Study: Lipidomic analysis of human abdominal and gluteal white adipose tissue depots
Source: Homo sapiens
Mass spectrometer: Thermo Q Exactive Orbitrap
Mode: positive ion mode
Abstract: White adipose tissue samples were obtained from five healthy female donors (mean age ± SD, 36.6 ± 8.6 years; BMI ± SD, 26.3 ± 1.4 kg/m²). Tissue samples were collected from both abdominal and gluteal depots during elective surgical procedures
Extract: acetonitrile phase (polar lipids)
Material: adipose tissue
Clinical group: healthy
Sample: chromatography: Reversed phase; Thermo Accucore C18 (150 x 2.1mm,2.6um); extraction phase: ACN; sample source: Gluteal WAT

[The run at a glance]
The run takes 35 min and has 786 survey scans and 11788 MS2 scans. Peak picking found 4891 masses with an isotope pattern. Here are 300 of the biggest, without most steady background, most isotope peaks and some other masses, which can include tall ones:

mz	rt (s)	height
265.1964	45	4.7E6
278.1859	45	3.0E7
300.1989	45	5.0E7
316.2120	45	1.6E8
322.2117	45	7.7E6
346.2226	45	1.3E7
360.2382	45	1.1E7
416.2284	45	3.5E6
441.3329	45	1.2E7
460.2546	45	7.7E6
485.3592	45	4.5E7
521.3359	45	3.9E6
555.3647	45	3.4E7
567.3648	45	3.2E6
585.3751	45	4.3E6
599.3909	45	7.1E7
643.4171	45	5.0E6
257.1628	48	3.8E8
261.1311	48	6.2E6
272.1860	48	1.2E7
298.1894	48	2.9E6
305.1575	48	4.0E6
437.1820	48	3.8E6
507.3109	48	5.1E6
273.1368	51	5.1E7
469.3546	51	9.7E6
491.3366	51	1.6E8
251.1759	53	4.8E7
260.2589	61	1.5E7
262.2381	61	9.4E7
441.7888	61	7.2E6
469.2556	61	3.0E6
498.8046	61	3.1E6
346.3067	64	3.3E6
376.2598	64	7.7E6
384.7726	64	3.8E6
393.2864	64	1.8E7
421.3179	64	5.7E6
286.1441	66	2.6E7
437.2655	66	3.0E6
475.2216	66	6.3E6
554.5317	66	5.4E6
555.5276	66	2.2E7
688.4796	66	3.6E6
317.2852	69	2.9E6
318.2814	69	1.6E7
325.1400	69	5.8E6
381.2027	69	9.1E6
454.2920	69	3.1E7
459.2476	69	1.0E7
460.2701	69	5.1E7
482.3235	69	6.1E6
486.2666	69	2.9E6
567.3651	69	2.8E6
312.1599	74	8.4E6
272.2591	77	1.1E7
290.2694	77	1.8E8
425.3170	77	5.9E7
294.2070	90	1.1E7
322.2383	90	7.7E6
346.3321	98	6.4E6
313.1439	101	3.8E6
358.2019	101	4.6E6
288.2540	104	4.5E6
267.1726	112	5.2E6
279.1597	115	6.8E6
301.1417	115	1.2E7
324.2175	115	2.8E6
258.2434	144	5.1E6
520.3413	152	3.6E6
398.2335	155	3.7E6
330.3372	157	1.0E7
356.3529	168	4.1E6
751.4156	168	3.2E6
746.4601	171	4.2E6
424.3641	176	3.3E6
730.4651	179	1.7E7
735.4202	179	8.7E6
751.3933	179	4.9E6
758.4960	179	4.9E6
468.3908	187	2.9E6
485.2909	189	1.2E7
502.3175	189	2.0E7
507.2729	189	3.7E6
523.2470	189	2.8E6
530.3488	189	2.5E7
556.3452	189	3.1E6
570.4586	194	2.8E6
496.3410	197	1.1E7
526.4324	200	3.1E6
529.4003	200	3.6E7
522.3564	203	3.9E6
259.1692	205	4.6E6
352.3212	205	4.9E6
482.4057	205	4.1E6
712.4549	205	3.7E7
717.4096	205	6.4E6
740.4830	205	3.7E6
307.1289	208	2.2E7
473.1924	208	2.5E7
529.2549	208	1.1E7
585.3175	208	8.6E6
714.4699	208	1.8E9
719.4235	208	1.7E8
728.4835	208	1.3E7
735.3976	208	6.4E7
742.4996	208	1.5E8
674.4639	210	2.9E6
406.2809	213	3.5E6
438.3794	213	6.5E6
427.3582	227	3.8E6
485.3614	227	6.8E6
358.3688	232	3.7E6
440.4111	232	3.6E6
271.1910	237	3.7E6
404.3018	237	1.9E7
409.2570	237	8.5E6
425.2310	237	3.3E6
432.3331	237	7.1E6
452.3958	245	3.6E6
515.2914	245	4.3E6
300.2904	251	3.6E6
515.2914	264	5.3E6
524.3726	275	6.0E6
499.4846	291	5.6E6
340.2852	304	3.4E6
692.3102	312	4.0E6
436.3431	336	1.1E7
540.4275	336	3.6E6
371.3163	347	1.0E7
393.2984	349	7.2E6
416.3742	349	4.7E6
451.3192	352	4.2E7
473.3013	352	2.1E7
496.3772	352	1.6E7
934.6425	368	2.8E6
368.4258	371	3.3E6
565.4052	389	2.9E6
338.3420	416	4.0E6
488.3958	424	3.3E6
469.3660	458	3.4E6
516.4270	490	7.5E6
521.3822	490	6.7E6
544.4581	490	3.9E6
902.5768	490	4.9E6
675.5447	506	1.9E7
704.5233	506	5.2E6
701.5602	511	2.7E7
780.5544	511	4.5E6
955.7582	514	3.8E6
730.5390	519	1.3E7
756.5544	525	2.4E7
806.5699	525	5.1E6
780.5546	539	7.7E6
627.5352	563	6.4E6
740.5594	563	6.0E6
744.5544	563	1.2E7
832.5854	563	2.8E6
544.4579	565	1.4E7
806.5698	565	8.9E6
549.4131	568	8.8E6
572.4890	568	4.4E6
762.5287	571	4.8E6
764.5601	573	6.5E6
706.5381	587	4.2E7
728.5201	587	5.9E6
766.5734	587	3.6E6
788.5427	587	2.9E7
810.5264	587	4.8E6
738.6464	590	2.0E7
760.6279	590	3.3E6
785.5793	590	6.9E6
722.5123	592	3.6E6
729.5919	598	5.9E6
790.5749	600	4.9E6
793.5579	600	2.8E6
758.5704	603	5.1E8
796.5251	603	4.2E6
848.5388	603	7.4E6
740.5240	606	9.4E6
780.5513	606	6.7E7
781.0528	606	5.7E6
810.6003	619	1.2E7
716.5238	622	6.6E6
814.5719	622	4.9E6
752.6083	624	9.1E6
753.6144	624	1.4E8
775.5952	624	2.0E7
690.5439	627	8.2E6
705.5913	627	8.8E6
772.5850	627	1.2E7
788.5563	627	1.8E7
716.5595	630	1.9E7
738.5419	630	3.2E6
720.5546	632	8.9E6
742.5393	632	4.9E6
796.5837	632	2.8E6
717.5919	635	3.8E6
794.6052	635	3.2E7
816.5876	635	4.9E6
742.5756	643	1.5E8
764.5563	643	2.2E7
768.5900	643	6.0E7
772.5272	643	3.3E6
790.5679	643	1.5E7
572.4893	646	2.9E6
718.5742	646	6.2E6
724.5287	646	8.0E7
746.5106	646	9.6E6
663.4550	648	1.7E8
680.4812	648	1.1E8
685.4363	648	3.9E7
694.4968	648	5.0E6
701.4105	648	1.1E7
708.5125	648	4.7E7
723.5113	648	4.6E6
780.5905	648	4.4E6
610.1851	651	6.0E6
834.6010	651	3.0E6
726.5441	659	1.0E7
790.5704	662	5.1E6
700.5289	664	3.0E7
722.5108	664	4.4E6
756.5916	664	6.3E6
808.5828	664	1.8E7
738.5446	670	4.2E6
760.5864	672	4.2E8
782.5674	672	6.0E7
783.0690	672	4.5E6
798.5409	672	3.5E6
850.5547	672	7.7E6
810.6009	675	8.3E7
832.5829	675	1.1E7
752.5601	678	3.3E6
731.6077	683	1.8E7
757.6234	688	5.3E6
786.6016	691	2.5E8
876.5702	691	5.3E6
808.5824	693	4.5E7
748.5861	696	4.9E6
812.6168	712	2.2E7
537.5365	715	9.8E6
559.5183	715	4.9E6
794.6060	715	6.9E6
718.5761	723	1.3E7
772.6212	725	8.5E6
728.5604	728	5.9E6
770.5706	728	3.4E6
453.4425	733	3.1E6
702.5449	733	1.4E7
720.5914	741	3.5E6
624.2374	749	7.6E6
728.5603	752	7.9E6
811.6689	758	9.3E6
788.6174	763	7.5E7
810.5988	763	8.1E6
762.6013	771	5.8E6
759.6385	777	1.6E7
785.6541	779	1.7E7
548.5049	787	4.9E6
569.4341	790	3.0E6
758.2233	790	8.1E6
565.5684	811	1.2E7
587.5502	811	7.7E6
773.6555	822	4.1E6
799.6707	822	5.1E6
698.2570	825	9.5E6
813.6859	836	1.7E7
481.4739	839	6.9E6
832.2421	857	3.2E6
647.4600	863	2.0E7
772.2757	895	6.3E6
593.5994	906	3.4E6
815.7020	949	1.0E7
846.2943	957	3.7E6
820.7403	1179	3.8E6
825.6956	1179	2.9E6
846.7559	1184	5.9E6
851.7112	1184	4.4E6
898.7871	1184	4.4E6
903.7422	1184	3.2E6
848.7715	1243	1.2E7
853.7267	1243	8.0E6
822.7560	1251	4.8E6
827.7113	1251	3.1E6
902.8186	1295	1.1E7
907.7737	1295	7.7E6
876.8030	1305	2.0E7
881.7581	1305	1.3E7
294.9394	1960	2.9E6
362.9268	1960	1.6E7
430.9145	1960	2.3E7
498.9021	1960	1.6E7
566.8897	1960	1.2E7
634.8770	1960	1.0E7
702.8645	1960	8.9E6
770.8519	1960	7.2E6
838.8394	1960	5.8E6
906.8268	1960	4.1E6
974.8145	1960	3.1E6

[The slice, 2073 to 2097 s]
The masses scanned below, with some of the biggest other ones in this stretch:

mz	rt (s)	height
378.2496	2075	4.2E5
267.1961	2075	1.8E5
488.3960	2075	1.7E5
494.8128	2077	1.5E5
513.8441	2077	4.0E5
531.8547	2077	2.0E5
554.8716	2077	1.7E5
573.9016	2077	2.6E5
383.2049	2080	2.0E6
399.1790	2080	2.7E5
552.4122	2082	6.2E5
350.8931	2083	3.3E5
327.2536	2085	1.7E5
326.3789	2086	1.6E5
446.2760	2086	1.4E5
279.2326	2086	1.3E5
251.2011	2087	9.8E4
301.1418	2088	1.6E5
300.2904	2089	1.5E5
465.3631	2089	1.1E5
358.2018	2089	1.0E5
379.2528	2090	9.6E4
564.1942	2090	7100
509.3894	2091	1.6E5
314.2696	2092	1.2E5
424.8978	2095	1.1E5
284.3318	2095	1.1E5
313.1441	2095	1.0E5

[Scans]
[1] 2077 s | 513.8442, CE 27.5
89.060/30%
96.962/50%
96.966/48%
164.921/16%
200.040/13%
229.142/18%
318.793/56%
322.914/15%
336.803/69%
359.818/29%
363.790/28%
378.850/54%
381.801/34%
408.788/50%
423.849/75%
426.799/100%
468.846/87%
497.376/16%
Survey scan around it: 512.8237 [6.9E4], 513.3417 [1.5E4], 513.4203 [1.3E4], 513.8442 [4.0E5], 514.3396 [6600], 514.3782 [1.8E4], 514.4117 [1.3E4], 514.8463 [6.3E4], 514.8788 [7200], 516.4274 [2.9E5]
Likely inorganic or metal-containing ion.

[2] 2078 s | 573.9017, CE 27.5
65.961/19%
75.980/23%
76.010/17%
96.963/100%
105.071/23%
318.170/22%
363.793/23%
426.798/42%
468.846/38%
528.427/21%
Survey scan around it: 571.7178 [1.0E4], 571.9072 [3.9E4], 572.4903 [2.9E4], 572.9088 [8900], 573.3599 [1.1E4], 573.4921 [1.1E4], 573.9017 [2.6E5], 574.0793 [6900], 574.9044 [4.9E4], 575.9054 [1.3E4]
Likely inorganic or metal-containing ion.

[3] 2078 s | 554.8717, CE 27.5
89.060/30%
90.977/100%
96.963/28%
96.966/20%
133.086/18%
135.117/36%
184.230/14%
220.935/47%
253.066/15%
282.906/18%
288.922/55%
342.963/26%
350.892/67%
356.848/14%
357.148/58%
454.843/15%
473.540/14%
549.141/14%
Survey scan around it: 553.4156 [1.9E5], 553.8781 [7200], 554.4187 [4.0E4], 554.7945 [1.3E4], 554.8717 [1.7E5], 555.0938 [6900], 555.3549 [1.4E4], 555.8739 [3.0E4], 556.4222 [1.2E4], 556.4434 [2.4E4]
Likely inorganic or metal-containing ion.

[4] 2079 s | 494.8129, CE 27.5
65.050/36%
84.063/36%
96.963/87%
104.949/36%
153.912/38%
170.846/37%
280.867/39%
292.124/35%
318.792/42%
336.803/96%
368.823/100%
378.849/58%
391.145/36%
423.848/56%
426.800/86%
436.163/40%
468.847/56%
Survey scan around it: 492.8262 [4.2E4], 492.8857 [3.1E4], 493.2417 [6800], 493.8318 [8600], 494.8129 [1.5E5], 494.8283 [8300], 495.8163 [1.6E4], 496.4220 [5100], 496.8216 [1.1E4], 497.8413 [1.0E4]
Likely inorganic or metal-containing ion.

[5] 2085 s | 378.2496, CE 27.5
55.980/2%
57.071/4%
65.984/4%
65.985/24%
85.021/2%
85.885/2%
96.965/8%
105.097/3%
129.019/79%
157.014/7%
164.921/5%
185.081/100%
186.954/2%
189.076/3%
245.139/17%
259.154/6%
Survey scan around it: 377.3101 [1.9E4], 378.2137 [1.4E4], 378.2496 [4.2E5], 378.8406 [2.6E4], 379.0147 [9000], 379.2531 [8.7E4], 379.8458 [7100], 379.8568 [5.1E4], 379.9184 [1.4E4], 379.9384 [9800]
[M+NH4]+ of C18H32O7, probably Tributyl citrate, CCCCOC(=O)CC(O)(CC(=O)OCCCC)C(=O)OCCCC. Class: Carboxylic acids and derivatives.
Candidates for C18H32O7 [M+NH4]+, with the chance of each:
0.72 Tributyl citrate, CCCCOC(=O)CC(O)(CC(=O)OCCCC)C(=O)OCCCC
0.05 tris(2-methylpropyl) 2-hydroxypropane-1,2,3-tricarboxylate, CC(C)COC(=O)CC(O)(CC(=O)OCC(C)C)C(=O)OCC(C)C
0.03 dibutyl 2-(1-butylperoxyethenyl)-2-hydroxybutanedioate, C=C(OOCCCC)C(O)(CC(=O)OCCCC)C(=O)OCCCC
0.20 something else

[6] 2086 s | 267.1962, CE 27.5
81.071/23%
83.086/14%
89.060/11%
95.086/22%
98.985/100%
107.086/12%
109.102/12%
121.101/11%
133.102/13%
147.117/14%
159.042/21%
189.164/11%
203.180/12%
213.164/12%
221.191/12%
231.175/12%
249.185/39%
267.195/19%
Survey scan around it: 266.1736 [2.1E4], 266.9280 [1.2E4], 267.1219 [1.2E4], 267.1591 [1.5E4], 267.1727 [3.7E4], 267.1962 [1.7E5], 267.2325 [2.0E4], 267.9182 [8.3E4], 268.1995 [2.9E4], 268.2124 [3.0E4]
Precursor loses H2O to 249.185, 2 H2O to 231.175, CH2O2 to 221.191, 3 H2O to 213.164. Composition C16H27O3+; not identified further.

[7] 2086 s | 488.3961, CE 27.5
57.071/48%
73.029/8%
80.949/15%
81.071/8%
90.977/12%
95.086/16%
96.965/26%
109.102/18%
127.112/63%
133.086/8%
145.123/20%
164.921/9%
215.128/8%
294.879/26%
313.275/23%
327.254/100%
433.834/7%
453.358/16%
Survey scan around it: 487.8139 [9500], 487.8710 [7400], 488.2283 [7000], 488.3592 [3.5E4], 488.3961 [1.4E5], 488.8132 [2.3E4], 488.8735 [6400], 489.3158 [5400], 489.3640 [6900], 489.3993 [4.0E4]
Best ion formula, uncertain: C27H54NO6+.

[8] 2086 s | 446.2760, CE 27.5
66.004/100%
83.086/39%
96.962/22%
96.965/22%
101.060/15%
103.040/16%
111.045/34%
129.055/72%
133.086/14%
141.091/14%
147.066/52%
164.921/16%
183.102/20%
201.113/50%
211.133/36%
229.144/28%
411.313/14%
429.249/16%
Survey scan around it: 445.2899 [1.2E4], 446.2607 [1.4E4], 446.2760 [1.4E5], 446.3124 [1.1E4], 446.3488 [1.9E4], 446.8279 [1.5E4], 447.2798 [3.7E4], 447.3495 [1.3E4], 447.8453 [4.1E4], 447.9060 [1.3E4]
Ion C22H40NO8+, likely [M+NH4]+ of C22H36O8; structure open.
Candidates for C22H36O8 [M+NH4]+, with the chance of each:
0.10 O=C1CCCCC(=O)OCCCCOC(=O)CCCCC(=O)OCCCCCCO1 (in silico)
0.06 CC1(C)COC(=O)CCCCC(=O)OCC(C)(C)COC(=O)CCCCC(=O)OC1
0.84 something else

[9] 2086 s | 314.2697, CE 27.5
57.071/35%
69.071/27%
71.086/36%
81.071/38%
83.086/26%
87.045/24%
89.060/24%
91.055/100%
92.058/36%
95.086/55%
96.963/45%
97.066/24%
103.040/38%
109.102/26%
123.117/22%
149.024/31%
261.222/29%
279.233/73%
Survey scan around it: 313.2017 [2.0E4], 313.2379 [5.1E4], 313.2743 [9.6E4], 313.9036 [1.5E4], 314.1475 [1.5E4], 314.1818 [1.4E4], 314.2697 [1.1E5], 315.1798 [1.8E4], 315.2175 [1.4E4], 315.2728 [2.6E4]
Precursor loses H2O + NH3 to 279.233. A weak lead: FA 18:2;O, C18H32O3, [M+NH4]+. The spectrum may be mixed.

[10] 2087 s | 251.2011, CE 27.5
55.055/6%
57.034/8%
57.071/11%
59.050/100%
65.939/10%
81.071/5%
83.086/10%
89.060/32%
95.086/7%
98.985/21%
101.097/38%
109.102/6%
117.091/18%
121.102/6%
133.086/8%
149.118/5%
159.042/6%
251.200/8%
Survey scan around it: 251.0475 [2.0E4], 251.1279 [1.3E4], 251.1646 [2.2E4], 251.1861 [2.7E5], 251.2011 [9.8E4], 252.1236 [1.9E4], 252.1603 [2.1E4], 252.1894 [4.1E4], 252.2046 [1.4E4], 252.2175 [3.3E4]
Ion C16H27O2+, likely [M+H]+ of C16H26O2; structure open. The spectrum may be mixed.

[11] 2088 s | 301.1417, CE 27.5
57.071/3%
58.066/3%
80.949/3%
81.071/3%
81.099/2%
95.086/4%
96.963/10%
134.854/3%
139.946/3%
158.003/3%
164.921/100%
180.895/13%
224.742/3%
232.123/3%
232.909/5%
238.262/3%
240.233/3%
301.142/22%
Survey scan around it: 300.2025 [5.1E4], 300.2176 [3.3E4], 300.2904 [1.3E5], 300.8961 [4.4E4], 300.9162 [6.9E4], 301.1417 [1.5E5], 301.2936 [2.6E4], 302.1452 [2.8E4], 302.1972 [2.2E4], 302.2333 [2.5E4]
Composition C16H22NaO4+; not identified further. This ion alone may not settle the call. Much of the strong signal is not assigned to this ion. The spectrum may be mixed.

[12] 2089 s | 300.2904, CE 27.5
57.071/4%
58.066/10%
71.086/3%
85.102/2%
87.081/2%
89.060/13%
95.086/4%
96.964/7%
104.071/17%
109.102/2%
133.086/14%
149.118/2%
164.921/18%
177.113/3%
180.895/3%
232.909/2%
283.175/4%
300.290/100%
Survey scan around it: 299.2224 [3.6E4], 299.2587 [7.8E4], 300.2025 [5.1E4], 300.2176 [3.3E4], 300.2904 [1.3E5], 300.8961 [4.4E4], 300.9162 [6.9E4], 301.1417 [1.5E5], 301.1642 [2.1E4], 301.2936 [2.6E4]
Composition C18H38NO2+; not identified further. The spectrum may be mixed.

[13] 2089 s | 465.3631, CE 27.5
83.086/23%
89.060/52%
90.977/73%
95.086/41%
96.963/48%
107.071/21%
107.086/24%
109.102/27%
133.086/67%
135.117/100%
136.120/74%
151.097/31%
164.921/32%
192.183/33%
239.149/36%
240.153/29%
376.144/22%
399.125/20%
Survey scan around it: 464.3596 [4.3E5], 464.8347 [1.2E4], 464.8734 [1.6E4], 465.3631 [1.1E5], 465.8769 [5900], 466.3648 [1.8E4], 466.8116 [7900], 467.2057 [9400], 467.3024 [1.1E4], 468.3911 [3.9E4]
Low-mass fragments fit 151.097 C6H15O4+, 135.117 C10H15+, 133.086 C6H13O3+, 95.086 C7H11+, 89.060 C4H9O2+. No formula scored well. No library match.

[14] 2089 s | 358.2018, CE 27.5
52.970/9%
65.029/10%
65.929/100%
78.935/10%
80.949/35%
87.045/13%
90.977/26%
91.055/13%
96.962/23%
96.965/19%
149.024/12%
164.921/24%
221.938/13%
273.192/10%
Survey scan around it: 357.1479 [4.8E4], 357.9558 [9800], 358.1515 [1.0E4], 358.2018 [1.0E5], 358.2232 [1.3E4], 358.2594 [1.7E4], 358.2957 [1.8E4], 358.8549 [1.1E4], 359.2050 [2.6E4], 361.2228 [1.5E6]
Best ion formula, uncertain: C21H28NO4+. A better scan would help confirm this. Much of the strong signal is not assigned to this ion. The spectrum may be mixed.

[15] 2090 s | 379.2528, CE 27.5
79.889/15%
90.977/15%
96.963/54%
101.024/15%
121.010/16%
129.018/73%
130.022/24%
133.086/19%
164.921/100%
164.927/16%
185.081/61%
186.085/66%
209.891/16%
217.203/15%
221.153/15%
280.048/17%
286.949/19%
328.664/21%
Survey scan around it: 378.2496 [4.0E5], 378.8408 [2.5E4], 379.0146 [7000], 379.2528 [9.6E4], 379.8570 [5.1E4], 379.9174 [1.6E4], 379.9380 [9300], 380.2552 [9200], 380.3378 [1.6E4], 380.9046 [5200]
Composition C18H36NO7+; not identified further. The selected precursor is its M+1 isotope peak.

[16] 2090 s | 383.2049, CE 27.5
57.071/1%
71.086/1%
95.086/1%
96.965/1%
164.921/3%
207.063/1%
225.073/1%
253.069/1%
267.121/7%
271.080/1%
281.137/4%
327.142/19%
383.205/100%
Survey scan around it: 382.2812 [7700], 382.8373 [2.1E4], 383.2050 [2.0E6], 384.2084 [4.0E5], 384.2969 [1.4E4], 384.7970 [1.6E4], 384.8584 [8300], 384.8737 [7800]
Precursor loses C4H8 to 327.142. [M+Na]+ of C18H32O7, probably Tributyl citrate, CCCCOC(=O)CC(O)(CC(=O)OCCCC)C(=O)OCCCC. Class: Carboxylic acids and derivatives.
Candidates for C18H32O7 [M+Na]+, with the chance of each:
0.89 Tributyl citrate, CCCCOC(=O)CC(O)(CC(=O)OCCCC)C(=O)OCCCC
0.06 tris(2-methylpropyl) 2-hydroxypropane-1,2,3-tricarboxylate, CC(C)COC(=O)CC(O)(CC(=O)OCC(C)C)C(=O)OCC(C)C
0.05 something else

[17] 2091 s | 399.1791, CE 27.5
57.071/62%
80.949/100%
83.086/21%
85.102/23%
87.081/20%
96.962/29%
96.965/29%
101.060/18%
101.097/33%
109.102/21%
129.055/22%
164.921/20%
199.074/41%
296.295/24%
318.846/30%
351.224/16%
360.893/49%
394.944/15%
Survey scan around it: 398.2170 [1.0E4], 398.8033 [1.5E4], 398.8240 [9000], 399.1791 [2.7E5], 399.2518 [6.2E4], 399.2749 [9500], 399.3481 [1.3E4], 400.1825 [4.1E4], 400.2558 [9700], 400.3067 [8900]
Composition C18H32KO7+; not identified further. This ion alone may not settle the call. Much of the strong signal is not assigned to this ion.

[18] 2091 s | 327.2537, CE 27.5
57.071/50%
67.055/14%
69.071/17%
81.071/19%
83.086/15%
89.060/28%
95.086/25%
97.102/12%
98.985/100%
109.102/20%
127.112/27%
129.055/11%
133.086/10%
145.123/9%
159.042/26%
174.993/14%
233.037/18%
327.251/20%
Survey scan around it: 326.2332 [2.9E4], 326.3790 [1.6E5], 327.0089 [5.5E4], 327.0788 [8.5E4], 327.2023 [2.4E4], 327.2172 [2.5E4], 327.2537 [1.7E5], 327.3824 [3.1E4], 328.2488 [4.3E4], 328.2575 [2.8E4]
Best ion formula, uncertain: C19H35O4+. Possibly formed in the source. The spectrum may be mixed.

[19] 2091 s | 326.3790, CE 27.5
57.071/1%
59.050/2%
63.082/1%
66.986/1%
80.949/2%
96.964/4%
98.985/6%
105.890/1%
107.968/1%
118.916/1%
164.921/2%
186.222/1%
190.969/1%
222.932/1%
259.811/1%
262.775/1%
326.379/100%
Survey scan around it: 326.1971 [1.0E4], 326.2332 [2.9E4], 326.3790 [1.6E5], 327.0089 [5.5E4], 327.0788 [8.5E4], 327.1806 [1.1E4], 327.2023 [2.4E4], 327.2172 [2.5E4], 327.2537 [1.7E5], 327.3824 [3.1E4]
Best ion formula, uncertain: C22H48N+.

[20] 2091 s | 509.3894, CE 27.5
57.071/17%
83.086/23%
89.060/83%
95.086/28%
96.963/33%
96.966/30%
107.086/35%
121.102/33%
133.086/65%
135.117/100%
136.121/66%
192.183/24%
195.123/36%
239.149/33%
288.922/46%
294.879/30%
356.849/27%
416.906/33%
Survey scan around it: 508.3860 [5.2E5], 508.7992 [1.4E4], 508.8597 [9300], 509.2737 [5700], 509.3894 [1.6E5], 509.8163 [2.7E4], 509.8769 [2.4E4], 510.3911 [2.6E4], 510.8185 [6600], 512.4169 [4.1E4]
Ion C26H54NO8+, likely [M+NH4]+ of C26H50O8; structure open. The selected precursor is its M+1 isotope peak.

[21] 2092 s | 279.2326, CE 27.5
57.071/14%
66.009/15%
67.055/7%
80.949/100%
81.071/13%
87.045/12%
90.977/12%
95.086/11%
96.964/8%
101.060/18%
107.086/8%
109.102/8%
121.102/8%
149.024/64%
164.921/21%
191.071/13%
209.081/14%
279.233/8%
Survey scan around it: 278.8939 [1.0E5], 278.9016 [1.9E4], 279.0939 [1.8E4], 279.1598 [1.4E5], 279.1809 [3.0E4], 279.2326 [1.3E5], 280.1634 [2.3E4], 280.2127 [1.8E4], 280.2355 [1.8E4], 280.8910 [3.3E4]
Best ion formula, uncertain: C18H31O2+. Much of the strong signal is not assigned to this ion. The spectrum may be mixed.

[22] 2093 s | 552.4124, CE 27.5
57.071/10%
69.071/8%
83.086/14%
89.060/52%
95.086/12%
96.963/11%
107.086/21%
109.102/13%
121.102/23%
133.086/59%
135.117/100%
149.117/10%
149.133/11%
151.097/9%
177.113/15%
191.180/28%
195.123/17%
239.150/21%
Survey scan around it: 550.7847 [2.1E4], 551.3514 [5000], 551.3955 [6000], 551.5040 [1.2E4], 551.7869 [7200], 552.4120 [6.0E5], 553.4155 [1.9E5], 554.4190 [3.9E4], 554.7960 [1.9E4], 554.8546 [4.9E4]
Best ion formula, uncertain: C28H58NO9+.

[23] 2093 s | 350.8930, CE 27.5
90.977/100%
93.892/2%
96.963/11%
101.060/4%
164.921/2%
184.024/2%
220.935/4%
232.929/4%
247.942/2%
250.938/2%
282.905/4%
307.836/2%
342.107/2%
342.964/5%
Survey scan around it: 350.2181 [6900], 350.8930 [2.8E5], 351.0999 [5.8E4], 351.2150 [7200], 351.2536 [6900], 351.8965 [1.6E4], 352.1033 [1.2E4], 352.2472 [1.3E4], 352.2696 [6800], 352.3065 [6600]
Likely inorganic or metal-containing ion.

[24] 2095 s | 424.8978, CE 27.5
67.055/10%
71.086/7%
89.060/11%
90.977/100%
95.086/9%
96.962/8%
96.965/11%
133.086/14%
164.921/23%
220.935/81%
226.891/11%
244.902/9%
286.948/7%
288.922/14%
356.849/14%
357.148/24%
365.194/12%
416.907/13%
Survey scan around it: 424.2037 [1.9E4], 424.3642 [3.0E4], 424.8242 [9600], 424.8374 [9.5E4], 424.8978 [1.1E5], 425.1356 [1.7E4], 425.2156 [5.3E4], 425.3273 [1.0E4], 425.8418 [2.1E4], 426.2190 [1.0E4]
Likely inorganic or metal-containing ion. A better scan would help confirm this. The spectrum may be mixed.

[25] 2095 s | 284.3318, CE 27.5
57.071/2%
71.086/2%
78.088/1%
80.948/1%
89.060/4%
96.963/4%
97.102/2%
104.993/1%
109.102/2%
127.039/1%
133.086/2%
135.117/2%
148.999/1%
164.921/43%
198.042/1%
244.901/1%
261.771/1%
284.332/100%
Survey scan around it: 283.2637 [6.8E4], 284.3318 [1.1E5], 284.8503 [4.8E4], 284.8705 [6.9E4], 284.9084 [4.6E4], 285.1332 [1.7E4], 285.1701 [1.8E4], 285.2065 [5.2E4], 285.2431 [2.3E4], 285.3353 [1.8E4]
No formula scored well. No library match. The spectrum may be mixed.

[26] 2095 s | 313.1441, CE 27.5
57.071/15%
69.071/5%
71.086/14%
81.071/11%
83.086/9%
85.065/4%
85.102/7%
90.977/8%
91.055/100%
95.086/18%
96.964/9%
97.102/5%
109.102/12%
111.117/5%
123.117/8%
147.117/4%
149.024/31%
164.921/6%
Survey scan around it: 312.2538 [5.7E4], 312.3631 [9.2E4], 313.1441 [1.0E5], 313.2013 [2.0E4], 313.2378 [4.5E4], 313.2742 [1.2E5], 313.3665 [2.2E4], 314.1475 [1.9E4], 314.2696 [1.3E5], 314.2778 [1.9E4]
[M+H]+ of C19H20O4; probably Benzyl butyl phthalate, CCCCOC(=O)c1ccccc1C(=O)OCc1ccccc1 or a near isomer. Class: Benzene and substituted derivatives. The spectrum may be mixed.
Candidates for C19H20O4 [M+H]+, with the chance of each:
0.48 Benzyl butyl phthalate, CCCCOC(=O)c1ccccc1C(=O)OCc1ccccc1
0.52 something else

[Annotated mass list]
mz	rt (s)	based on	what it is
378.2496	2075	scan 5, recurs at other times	likely Tributyl citrate, C18H32O7 [M+NH4]+, usually a lab contaminant (perhaps background, or a peak's tail)
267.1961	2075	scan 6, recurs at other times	C16H27O3+ (perhaps background, or a peak's tail)
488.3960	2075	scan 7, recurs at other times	tentatively C27H54NO6+ (perhaps background, or a peak's tail)
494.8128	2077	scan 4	probably an inorganic or metal-containing ion
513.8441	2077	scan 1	probably an inorganic or metal-containing ion
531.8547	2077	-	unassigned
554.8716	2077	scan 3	probably an inorganic or metal-containing ion
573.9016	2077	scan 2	probably an inorganic or metal-containing ion
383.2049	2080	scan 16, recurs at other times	likely Tributyl citrate, C18H32O7 [M+Na]+, usually a lab contaminant (perhaps background, or a peak's tail)
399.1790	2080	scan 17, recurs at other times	probably C18H32KO7+ (the spectrum may be mixed) (perhaps background, or a peak's tail)
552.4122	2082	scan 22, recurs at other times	tentatively C28H58NO9+ (perhaps background, or a peak's tail)
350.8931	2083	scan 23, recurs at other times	probably an inorganic or metal-containing ion (perhaps background, or a peak's tail)
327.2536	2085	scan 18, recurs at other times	tentatively C19H35O4+ (the spectrum may be mixed) (perhaps background, or a peak's tail)
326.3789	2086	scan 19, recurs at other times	tentatively C22H48N+ (perhaps background, or a peak's tail)
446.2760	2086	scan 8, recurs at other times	probably C22H36O8 [M+NH4]+ (perhaps background, or a peak's tail)
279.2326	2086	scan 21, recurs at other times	tentatively C18H31O2+ (the spectrum may be mixed) (perhaps background, or a peak's tail)
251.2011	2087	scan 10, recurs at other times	probably C16H26O2 [M+H]+ (the spectrum may be mixed) (perhaps background, or a peak's tail)
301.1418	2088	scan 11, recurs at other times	probably C16H22NaO4+ (the spectrum may be mixed) (perhaps background, or a peak's tail)
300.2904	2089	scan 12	C18H38NO2+ (the spectrum may be mixed)
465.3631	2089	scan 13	unassigned
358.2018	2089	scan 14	tentatively C21H28NO4+ (the spectrum may be mixed)
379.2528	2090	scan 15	perhaps an isotope peak of C18H36NO7+
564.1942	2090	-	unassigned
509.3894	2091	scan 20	perhaps an isotope peak of C26H54NO8+
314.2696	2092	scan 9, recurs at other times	tentatively FA 18:2;O, C18H32O3 [M+NH4]+ (the spectrum may be mixed) (perhaps background, or a peak's tail)
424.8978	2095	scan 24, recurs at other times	probably an inorganic or metal-containing ion (perhaps background, or a peak's tail)
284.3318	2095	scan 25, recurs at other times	unassigned (perhaps background, or a peak's tail)
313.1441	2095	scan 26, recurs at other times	likely Benzyl butyl phthalate or an isomer, C19H20O4 [M+H]+ (the spectrum may be mixed), usually a lab contaminant (perhaps background, or a peak's tail)